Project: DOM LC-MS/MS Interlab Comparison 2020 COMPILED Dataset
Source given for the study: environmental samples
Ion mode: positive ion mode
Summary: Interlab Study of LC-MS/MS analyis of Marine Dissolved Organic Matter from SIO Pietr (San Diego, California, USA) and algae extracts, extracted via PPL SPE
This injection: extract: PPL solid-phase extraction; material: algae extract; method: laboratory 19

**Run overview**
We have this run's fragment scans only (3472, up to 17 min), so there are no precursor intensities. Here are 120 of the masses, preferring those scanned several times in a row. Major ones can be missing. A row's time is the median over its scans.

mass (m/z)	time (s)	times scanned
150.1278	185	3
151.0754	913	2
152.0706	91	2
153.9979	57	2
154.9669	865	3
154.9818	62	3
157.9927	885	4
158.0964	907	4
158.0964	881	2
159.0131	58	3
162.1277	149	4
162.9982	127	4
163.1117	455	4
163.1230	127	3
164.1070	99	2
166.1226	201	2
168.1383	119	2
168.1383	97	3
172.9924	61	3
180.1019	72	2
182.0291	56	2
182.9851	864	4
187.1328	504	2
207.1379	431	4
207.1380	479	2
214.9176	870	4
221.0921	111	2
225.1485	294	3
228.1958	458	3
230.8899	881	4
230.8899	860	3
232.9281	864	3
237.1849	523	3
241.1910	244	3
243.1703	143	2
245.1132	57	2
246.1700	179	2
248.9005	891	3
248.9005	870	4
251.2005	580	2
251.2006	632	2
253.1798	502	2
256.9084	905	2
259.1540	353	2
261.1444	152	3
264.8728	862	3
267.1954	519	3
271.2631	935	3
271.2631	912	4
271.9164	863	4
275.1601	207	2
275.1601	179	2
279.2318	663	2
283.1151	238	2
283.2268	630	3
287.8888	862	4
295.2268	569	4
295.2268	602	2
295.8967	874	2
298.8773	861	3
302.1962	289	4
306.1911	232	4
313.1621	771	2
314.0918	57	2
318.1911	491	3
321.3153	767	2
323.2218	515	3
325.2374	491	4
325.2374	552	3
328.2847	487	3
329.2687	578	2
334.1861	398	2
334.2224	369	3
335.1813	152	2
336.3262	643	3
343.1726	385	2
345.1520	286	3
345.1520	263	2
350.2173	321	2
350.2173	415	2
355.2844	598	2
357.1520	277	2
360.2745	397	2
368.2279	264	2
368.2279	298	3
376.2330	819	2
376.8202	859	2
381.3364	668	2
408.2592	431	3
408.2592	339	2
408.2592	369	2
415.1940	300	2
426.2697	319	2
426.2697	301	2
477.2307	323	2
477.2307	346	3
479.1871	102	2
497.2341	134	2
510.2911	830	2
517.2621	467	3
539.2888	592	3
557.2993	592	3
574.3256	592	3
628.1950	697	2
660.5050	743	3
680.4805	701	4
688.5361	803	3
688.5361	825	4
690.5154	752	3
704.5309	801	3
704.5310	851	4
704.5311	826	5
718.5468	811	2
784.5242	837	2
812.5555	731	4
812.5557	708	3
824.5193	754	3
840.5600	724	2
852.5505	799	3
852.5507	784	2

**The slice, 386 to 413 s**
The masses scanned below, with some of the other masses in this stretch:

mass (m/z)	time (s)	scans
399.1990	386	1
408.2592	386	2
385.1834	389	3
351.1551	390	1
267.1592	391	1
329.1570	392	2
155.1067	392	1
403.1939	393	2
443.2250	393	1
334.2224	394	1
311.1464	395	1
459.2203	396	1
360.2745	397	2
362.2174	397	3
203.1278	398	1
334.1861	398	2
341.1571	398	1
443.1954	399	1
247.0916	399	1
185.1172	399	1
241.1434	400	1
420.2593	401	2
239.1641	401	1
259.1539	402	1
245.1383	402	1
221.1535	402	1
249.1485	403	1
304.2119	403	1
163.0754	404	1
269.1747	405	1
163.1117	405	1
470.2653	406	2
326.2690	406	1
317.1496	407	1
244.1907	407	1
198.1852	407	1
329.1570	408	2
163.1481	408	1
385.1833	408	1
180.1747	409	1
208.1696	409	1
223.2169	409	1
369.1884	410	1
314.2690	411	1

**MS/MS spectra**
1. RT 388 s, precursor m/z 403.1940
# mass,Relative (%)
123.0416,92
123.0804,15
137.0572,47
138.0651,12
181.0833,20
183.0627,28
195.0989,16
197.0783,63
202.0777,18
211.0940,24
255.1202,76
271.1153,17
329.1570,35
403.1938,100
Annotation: Best ion formula, uncertain: C17H32NaO9+.
Peak assignments: 123.0416: C5H8NaO2+; 137.0572: C6H10NaO2+; 181.0833: C8H14NaO3+; 183.0627: C7H12NaO4+; 195.0989: C9H16NaO3+; 197.0783: C8H14NaO4+; 211.0940: C9H16NaO4+; 255.1202: C11H20NaO5+; 271.1153: C11H20NaO6+; 329.1570: C14H26NaO7+ (loss of C3H6O2); 403.1938: C17H32NaO9+ (precursor)

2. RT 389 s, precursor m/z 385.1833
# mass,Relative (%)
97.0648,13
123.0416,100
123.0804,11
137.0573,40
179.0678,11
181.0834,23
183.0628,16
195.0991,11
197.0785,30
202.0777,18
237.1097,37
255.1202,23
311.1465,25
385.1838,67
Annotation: Best ion formula, uncertain: C17H30NaO8+.
Peak assignments: 97.0648: C6H9O+; 123.0416: C5H8NaO2+; 137.0573: C6H10NaO2+; 179.0678: C8H12NaO3+; 181.0834: C8H14NaO3+; 183.0628: C7H12NaO4+; 195.0991: C9H16NaO3+; 197.0785: C8H14NaO4+; 237.1097: C11H18NaO4+; 255.1202: C11H20NaO5+; 311.1465: C14H24NaO6+ (loss of C3H6O2); 385.1838: C17H30NaO8+ (precursor)

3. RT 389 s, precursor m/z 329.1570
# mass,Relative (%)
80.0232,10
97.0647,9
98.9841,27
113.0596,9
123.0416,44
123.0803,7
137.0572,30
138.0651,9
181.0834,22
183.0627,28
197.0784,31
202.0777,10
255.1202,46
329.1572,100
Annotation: Likely formula C14H26O7 ([M+Na]+, ion C14H26NaO7+).
Peak assignments: 97.0647: C6H9O+; 113.0596: C6H9O2+; 123.0416: C5H8NaO2+; 137.0572: C6H10NaO2+; 181.0834: C8H14NaO3+; 183.0627: C7H12NaO4+; 197.0784: C8H14NaO4+; 255.1202: C11H20NaO5+ (loss of C3H6O2); 329.1572: C14H26NaO7+ (precursor)

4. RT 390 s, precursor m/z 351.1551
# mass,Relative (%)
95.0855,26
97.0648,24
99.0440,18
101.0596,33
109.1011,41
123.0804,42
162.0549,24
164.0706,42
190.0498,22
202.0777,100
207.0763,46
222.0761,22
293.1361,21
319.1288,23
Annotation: Best ion formula, uncertain: C17H23N2O6+. This scan alone may not settle the call.
Peak assignments: 95.0855: C7H11+; 97.0648: C6H9O+; 99.0440: C5H7O2+; 101.0596: C5H9O2+; 109.1011: C8H13+; 162.0549: C9H8NO2+; 164.0706: C9H10NO2+; 190.0498: C10H8NO3+; 207.0763: C10H11N2O3+; 222.0761: C11H12NO4+; 319.1288: C16H19N2O5+ (loss of CH4O)

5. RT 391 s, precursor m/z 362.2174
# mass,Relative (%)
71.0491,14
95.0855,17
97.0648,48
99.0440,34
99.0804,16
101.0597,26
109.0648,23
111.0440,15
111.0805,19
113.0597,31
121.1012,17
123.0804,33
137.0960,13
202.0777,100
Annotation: Best ion formula, uncertain: C17H32NO7+. This ion alone may not settle the call.
Peak assignments: 71.0491: C4H7O+; 95.0855: C7H11+; 97.0648: C6H9O+; 99.0440: C5H7O2+; 99.0804: C6H11O+; 101.0597: C5H9O2+; 109.0648: C7H9O+; 111.0440: C6H7O2+; 111.0805: C7H11O+; 113.0597: C6H9O2+

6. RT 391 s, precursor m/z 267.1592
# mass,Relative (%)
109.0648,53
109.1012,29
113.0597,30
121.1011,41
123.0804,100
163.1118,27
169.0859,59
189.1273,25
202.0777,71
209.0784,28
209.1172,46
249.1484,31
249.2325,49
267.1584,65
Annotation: Likely formula C15H22O4 ([M+H]+, ion C15H23O4+).
Peak assignments: 109.0648: C7H9O+; 109.1012: C8H13+; 113.0597: C6H9O2+; 163.1118: C11H15O+; 169.0859: C9H13O3+ (loss of C6H10O); 189.1273: C13H17O+ (loss of C2H6O3); 209.1172: C12H17O3+ (loss of C3H6O); 249.1484: C15H21O3+ (loss of H2O); 267.1584: C15H23O4+ (precursor)

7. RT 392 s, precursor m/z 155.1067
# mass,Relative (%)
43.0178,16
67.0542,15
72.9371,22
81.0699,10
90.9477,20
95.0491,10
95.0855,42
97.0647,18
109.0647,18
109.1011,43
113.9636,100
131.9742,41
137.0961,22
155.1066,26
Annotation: Likely formula C9H14O2 ([M+H]+, ion C9H15O2+).
Peak assignments: 43.0178: C2H3O+; 67.0542: C5H7+ (loss of C4H8O2); 81.0699: C6H9+ (loss of C3H6O2); 95.0491: C6H7O+ (loss of C3H8O); 95.0855: C7H11+ (loss of C2H4O2); 97.0647: C6H9O+ (loss of C3H6O); 109.0647: C7H9O+ (loss of C2H6O); 109.1011: C8H13+ (loss of CH2O2); 155.1066: C9H15O2+ (precursor)

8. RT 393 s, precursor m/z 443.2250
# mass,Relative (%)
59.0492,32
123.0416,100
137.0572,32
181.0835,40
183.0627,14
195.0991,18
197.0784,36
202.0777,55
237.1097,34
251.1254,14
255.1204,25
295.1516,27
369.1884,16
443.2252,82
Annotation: Likely formula C20H36O9 ([M+Na]+, ion C20H36NaO9+).
Peak assignments: 59.0492: C3H7O+; 123.0416: C5H8NaO2+; 137.0572: C6H10NaO2+; 181.0835: C8H14NaO3+; 183.0627: C7H12NaO4+; 195.0991: C9H16NaO3+; 197.0784: C8H14NaO4+; 237.1097: C11H18NaO4+; 251.1254: C12H20NaO4+; 255.1204: C11H20NaO5+; 295.1516: C14H24NaO5+; 369.1884: C17H30NaO7+ (loss of C3H6O2); 443.2252: C20H36NaO9+ (precursor)

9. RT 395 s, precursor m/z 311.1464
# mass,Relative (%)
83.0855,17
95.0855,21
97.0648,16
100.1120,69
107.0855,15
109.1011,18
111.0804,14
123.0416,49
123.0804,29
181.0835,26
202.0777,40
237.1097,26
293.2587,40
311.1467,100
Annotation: Best ion formula, uncertain: C14H24NaO6+. This ion alone may not settle the call.
Peak assignments: 83.0855: C6H11+; 95.0855: C7H11+; 97.0648: C6H9O+; 107.0855: C8H11+; 109.1011: C8H13+; 111.0804: C7H11O+; 123.0416: C5H8NaO2+; 181.0835: C8H14NaO3+; 237.1097: C11H18NaO4+ (loss of C3H6O2); 311.1467: C14H24NaO6+ (precursor)

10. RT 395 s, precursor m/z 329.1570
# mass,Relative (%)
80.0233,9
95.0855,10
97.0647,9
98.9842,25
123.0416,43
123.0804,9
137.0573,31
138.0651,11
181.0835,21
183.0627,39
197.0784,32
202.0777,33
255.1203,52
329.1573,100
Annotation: Likely formula C14H26O7 ([M+Na]+, ion C14H26NaO7+).
Peak assignments: 95.0855: C7H11+; 97.0647: C6H9O+; 123.0416: C5H8NaO2+; 137.0573: C6H10NaO2+; 181.0835: C8H14NaO3+; 183.0627: C7H12NaO4+; 197.0784: C8H14NaO4+; 255.1203: C11H20NaO5+ (loss of C3H6O2); 329.1573: C14H26NaO7+ (precursor)

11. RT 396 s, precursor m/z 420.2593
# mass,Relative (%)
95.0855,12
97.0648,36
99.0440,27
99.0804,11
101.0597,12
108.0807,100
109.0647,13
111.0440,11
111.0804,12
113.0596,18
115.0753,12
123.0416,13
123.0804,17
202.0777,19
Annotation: Best ion formula, uncertain: C20H38NO8+.
Peak assignments: 95.0855: C7H11+; 97.0648: C6H9O+; 99.0440: C5H7O2+; 99.0804: C6H11O+; 101.0597: C5H9O2+; 109.0647: C7H9O+; 111.0440: C6H7O2+; 111.0804: C7H11O+; 113.0596: C6H9O2+; 115.0753: C6H11O2+

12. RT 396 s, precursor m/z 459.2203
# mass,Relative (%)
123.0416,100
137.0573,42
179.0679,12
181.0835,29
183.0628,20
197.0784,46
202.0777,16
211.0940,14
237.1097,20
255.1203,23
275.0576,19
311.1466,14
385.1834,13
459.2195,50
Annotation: Reads as magnesium adduct ion (MgC16H38N3O8Cl+).

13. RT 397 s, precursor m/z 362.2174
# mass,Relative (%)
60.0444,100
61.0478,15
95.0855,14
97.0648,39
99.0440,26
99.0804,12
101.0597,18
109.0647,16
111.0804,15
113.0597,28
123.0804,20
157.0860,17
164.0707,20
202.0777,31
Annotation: Composition C17H32NO7+; not identified further. This scan alone may not settle the call.
Peak assignments: 95.0855: C7H11+; 97.0648: C6H9O+; 99.0440: C5H7O2+; 99.0804: C6H11O+; 101.0597: C5H9O2+; 109.0647: C7H9O+; 111.0804: C7H11O+; 113.0597: C6H9O2+; 157.0860: C8H13O3+; 164.0707: C9H10NO2+

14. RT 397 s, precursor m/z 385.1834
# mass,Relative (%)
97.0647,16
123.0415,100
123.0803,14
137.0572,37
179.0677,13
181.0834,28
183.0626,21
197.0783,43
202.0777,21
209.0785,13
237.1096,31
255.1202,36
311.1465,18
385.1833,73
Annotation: Best ion formula, uncertain: C17H30NaO8+.
Peak assignments: 97.0647: C6H9O+; 123.0415: C5H8NaO2+; 137.0572: C6H10NaO2+; 179.0677: C8H12NaO3+; 181.0834: C8H14NaO3+; 183.0626: C7H12NaO4+; 197.0783: C8H14NaO4+; 209.0785: C9H14NaO4+; 237.1096: C11H18NaO4+; 255.1202: C11H20NaO5+; 311.1465: C14H24NaO6+ (loss of C3H6O2); 385.1833: C17H30NaO8+ (precursor)

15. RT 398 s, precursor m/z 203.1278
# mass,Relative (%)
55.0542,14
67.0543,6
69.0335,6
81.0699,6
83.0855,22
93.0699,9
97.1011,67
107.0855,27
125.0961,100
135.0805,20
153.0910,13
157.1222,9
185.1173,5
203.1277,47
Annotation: [M+H]+ of C10H18O4; best candidate, uncertain: COC(=O)CCCCCCCC(=O)O.
Peak assignments: 55.0542: C4H7+; 67.0543: C5H7+; 69.0335: C4H5O+; 81.0699: C6H9+; 83.0855: C6H11+; 93.0699: C7H9+; 97.1011: C7H13+; 107.0855: C8H11+; 135.0805: C9H11O+; 153.0910: C9H13O2+; 157.1222: C9H17O2+ (loss of CH2O2); 185.1173: C10H17O3+ (loss of H2O); 203.1277: C10H19O4+ (precursor)
Candidates for C10H18O4 [M+H]+, with the chance of each: COC(=O)CCCCCCCC(=O)O 0.65; Sebacic acid, O=C(O)CCCCCCCCC(=O)O 0.09; other 0.26

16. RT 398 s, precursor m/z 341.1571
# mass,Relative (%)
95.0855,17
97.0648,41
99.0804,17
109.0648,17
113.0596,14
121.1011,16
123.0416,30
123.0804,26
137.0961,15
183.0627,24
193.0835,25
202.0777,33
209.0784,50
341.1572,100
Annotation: Likely formula C15H26O7 ([M+Na]+, ion C15H26NaO7+).
Peak assignments: 95.0855: C7H11+; 97.0648: C6H9O+; 99.0804: C6H11O+; 109.0648: C7H9O+; 113.0596: C6H9O2+; 123.0416: C5H8NaO2+; 183.0627: C7H12NaO4+; 193.0835: C9H14NaO3+; 209.0784: C9H14NaO4+; 341.1572: C15H26NaO7+ (precursor)

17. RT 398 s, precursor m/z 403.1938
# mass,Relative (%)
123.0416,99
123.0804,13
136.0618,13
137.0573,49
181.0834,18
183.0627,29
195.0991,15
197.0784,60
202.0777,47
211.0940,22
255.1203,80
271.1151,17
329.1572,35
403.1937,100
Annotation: Best ion formula, uncertain: C17H32NaO9+.
Peak assignments: 123.0416: C5H8NaO2+; 137.0573: C6H10NaO2+; 181.0834: C8H14NaO3+; 183.0627: C7H12NaO4+; 195.0991: C9H16NaO3+; 197.0784: C8H14NaO4+; 211.0940: C9H16NaO4+; 255.1203: C11H20NaO5+; 271.1151: C11H20NaO6+; 329.1572: C14H26NaO7+ (loss of C3H6O2); 403.1937: C17H32NaO9+ (precursor)

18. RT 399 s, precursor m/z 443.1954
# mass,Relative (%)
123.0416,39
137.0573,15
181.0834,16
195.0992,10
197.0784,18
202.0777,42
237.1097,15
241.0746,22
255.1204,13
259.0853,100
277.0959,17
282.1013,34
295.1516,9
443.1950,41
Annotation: Not annotated.

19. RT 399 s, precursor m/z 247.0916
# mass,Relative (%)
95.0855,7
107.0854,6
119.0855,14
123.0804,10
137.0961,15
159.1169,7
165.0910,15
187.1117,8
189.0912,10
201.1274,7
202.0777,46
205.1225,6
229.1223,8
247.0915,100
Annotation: Elutes with scan 15, and together they fit one molecule, C10H18O4, as [M+H]+ there and [M+2Na-H]+ here. From this scan alone: Fragments with one fitting formula: 159.1169 C12H15+, 119.0855 C9H11+, 107.0854 C8H11+, 95.0855 C7H11+.

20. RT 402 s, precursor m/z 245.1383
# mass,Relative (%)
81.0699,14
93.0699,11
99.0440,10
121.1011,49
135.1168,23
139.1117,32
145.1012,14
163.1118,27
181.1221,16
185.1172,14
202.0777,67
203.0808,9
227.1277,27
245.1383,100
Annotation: Likely formula C12H20O5 ([M+H]+, ion C12H21O5+).
Peak assignments: 81.0699: C6H9+; 93.0699: C7H9+; 99.0440: C5H7O2+; 135.1168: C10H15+; 139.1117: C9H15O+; 145.1012: C11H13+; 163.1118: C11H15O+; 181.1221: C11H17O2+ (loss of CH2O2 + H2O); 185.1172: C10H17O3+ (loss of C2H4O2); 227.1277: C12H19O4+ (loss of H2O); 245.1383: C12H21O5+ (precursor)

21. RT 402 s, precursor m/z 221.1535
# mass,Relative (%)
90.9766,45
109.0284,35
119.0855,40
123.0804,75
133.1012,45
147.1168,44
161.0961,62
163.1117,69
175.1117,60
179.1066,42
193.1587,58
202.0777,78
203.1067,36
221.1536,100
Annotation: Composition C14H21O2+; not identified further.
Peak assignments: 109.0284: C6H5O2+; 119.0855: C9H11+; 133.1012: C10H13+ (loss of C4H8O2); 147.1168: C11H15+ (loss of C3H6O2); 161.0961: C11H13O+ (loss of C3H8O); 163.1117: C11H15O+ (loss of C3H6O); 175.1117: C12H15O+ (loss of C2H6O); 179.1066: C11H15O2+ (loss of C3H6); 193.1587: C13H21O+ (loss of CO); 221.1536: C14H21O2+ (precursor)

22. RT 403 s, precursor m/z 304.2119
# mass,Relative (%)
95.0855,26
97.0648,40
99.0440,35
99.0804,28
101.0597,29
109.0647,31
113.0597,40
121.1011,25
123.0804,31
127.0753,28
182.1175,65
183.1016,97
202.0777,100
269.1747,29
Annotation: Best ion formula, uncertain: C15H30NO5+. This ion alone may not settle the call.
Peak assignments: 95.0855: C7H11+; 97.0648: C6H9O+; 99.0440: C5H7O2+; 99.0804: C6H11O+; 101.0597: C5H9O2+; 109.0647: C7H9O+; 113.0597: C6H9O2+; 127.0753: C7H11O2+; 269.1747: C15H25O4+ (loss of H2O + NH3)

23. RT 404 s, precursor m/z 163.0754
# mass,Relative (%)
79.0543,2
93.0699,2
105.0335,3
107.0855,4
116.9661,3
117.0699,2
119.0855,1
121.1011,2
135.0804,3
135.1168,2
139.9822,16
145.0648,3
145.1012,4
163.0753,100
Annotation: Composition C10H11O2+; not identified further. This scan alone may not settle the call.

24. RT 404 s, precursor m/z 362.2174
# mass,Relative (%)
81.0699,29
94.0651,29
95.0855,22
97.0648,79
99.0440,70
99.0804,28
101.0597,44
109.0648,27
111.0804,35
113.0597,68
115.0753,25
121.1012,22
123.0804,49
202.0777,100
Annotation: Best ion formula, uncertain: C17H32NO7+.
Peak assignments: 81.0699: C6H9+; 95.0855: C7H11+; 97.0648: C6H9O+; 99.0440: C5H7O2+; 99.0804: C6H11O+; 101.0597: C5H9O2+; 109.0648: C7H9O+; 111.0804: C7H11O+; 113.0597: C6H9O2+; 115.0753: C6H11O2+

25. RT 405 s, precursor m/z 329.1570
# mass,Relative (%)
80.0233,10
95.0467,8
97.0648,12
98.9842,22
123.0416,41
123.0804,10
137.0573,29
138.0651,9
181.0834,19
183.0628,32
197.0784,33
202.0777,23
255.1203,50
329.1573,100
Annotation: Likely formula C14H26O7 ([M+Na]+, ion C14H26NaO7+).
Peak assignments: 95.0467: C4H8NaO+; 97.0648: C6H9O+; 123.0416: C5H8NaO2+; 137.0573: C6H10NaO2+; 181.0834: C8H14NaO3+; 183.0628: C7H12NaO4+; 197.0784: C8H14NaO4+; 255.1203: C11H20NaO5+ (loss of C3H6O2); 329.1573: C14H26NaO7+ (precursor)

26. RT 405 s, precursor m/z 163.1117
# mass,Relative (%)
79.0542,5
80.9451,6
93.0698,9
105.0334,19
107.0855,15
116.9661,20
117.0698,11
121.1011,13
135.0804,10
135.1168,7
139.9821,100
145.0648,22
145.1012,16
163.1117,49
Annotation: Best ion formula, uncertain: C11H15O+.

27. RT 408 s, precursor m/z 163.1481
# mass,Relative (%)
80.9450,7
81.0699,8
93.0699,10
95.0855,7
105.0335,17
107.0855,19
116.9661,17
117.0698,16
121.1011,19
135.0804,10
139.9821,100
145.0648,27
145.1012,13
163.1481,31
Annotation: Composition C12H19+; not identified further. This scan alone may not settle the call.

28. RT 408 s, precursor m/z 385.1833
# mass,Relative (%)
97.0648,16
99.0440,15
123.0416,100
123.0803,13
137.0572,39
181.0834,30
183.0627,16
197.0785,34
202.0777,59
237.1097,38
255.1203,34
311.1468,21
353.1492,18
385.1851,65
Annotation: Best ion formula, uncertain: C17H30NaO8+.
Peak assignments: 97.0648: C6H9O+; 99.0440: C5H7O2+; 123.0416: C5H8NaO2+; 137.0572: C6H10NaO2+; 181.0834: C8H14NaO3+; 183.0627: C7H12NaO4+; 197.0785: C8H14NaO4+; 237.1097: C11H18NaO4+; 255.1203: C11H20NaO5+; 311.1468: C14H24NaO6+ (loss of C3H6O2); 385.1851: C17H30NaO8+ (precursor)

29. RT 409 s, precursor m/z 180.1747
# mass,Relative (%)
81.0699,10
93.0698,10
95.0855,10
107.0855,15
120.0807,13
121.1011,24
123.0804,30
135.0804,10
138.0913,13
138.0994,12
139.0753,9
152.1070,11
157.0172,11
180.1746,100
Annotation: Best ion formula, uncertain: C12H22N+. This scan alone may not settle the call.

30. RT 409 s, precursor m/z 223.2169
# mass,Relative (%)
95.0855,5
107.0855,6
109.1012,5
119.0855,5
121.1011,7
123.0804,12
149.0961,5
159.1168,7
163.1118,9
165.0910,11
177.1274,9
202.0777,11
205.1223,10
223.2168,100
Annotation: Fragments with one fitting formula: 109.1012 C8H13+, 107.0855 C8H11+, 95.0855 C7H11+.

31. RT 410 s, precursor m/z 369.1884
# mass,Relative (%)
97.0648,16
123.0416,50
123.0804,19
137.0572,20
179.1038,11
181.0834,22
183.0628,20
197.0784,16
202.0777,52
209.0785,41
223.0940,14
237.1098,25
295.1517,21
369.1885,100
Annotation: Likely formula C17H30O7 ([M+Na]+, ion C17H30NaO7+). This scan alone may not settle the call.
Peak assignments: 97.0648: C6H9O+; 123.0416: C5H8NaO2+; 137.0572: C6H10NaO2+; 179.1038: C9H16NaO2+; 181.0834: C8H14NaO3+; 183.0628: C7H12NaO4+; 197.0784: C8H14NaO4+; 209.0785: C9H14NaO4+; 223.0940: C10H16NaO4+; 237.1098: C11H18NaO4+; 295.1517: C14H24NaO5+ (loss of C3H6O2); 369.1885: C17H30NaO7+ (precursor)

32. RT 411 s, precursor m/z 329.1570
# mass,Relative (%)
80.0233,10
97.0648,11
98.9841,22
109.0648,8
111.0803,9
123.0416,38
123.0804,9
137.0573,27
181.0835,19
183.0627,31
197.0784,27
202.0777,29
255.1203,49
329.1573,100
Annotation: Likely formula C14H26O7 ([M+Na]+, ion C14H26NaO7+).
Peak assignments: 97.0648: C6H9O+; 109.0648: C7H9O+; 111.0803: C7H11O+; 123.0416: C5H8NaO2+; 137.0573: C6H10NaO2+; 181.0835: C8H14NaO3+; 183.0627: C7H12NaO4+; 197.0784: C8H14NaO4+; 255.1203: C11H20NaO5+ (loss of C3H6O2); 329.1573: C14H26NaO7+ (precursor)

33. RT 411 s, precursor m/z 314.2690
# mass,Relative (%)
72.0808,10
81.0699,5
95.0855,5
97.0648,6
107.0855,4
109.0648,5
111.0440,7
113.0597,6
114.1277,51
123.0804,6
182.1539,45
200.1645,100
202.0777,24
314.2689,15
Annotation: Best ion formula, uncertain: C18H36NO3+.
Peak assignments: 72.0808: C4H10N+; 81.0699: C6H9+; 95.0855: C7H11+; 97.0648: C6H9O+; 107.0855: C8H11+; 109.0648: C7H9O+; 111.0440: C6H7O2+; 113.0597: C6H9O2+; 114.1277: C7H16N+; 182.1539: C11H20NO+; 200.1645: C11H22NO2+; 314.2689: C18H36NO3+ (precursor)

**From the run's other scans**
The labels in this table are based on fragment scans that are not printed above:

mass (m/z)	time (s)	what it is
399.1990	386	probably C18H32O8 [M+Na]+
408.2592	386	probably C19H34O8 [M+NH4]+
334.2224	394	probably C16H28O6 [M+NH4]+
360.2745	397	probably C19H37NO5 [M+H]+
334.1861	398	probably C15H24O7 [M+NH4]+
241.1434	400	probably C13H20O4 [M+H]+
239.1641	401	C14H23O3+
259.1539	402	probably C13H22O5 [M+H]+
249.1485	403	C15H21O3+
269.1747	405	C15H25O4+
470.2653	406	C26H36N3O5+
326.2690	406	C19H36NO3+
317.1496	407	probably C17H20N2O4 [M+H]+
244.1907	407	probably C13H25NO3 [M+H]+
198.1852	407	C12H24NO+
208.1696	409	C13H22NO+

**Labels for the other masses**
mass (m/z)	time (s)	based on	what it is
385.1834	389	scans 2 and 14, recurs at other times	tentatively C17H30NaO8+ (perhaps background, or a peak's tail)
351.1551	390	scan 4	tentatively C17H23N2O6+
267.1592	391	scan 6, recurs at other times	probably C15H22O4 [M+H]+ (perhaps background, or a peak's tail)
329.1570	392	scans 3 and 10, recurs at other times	probably C14H26O7 [M+Na]+ (perhaps background, or a peak's tail)
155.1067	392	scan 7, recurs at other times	probably C9H14O2 [M+H]+ (perhaps background, or a peak's tail)
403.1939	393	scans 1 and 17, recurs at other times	tentatively C17H32NaO9+ (perhaps background, or a peak's tail)
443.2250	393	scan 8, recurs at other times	probably C20H36O9 [M+Na]+ (perhaps background, or a peak's tail)
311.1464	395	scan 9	tentatively C14H24NaO6+
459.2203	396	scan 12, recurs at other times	probably a magnesium adduct ion (perhaps background, or a peak's tail)
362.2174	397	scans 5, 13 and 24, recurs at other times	tentatively C17H32NO7+ (perhaps background, or a peak's tail)
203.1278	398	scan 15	tentatively COC(=O)CCCCCCCC(=O)O, C10H18O4 [M+H]+
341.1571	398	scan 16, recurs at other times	probably C15H26O7 [M+Na]+ (perhaps background, or a peak's tail)
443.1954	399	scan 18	unassigned
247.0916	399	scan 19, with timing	probably [M+2Na-H]+ of the molecule that gives 203.1278 (tentatively COC(=O)CCCCCCCC(=O)O)
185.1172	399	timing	probably [M+H-H2O]+ of the molecule that gives 203.1278 (tentatively COC(=O)CCCCCCCC(=O)O)
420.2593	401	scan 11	tentatively C20H38NO8+
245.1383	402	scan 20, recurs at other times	probably C12H20O5 [M+H]+ (perhaps background, or a peak's tail)
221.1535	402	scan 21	C14H21O2+
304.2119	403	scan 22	tentatively C15H30NO5+
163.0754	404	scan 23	probably C10H11O2+
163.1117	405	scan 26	tentatively C11H15O+
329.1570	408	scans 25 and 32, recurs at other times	probably C14H26O7 [M+Na]+ (perhaps background, or a peak's tail)
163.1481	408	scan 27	probably C12H19+
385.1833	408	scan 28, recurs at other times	tentatively C17H30NaO8+ (perhaps background, or a peak's tail)
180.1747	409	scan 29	tentatively C12H22N+
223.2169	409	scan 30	unassigned
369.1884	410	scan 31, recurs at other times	probably C17H30O7 [M+Na]+ (perhaps background, or a peak's tail)
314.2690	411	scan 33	tentatively C18H36NO3+

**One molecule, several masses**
- At 398 s, 3 masses probably come from one molecule, tentatively COC(=O)CCCCCCCC(=O)O (C10H18O4): 203.1278 [M+H]+, 185.1172 [M+H-H2O]+ and 247.0916 [M+2Na-H]+.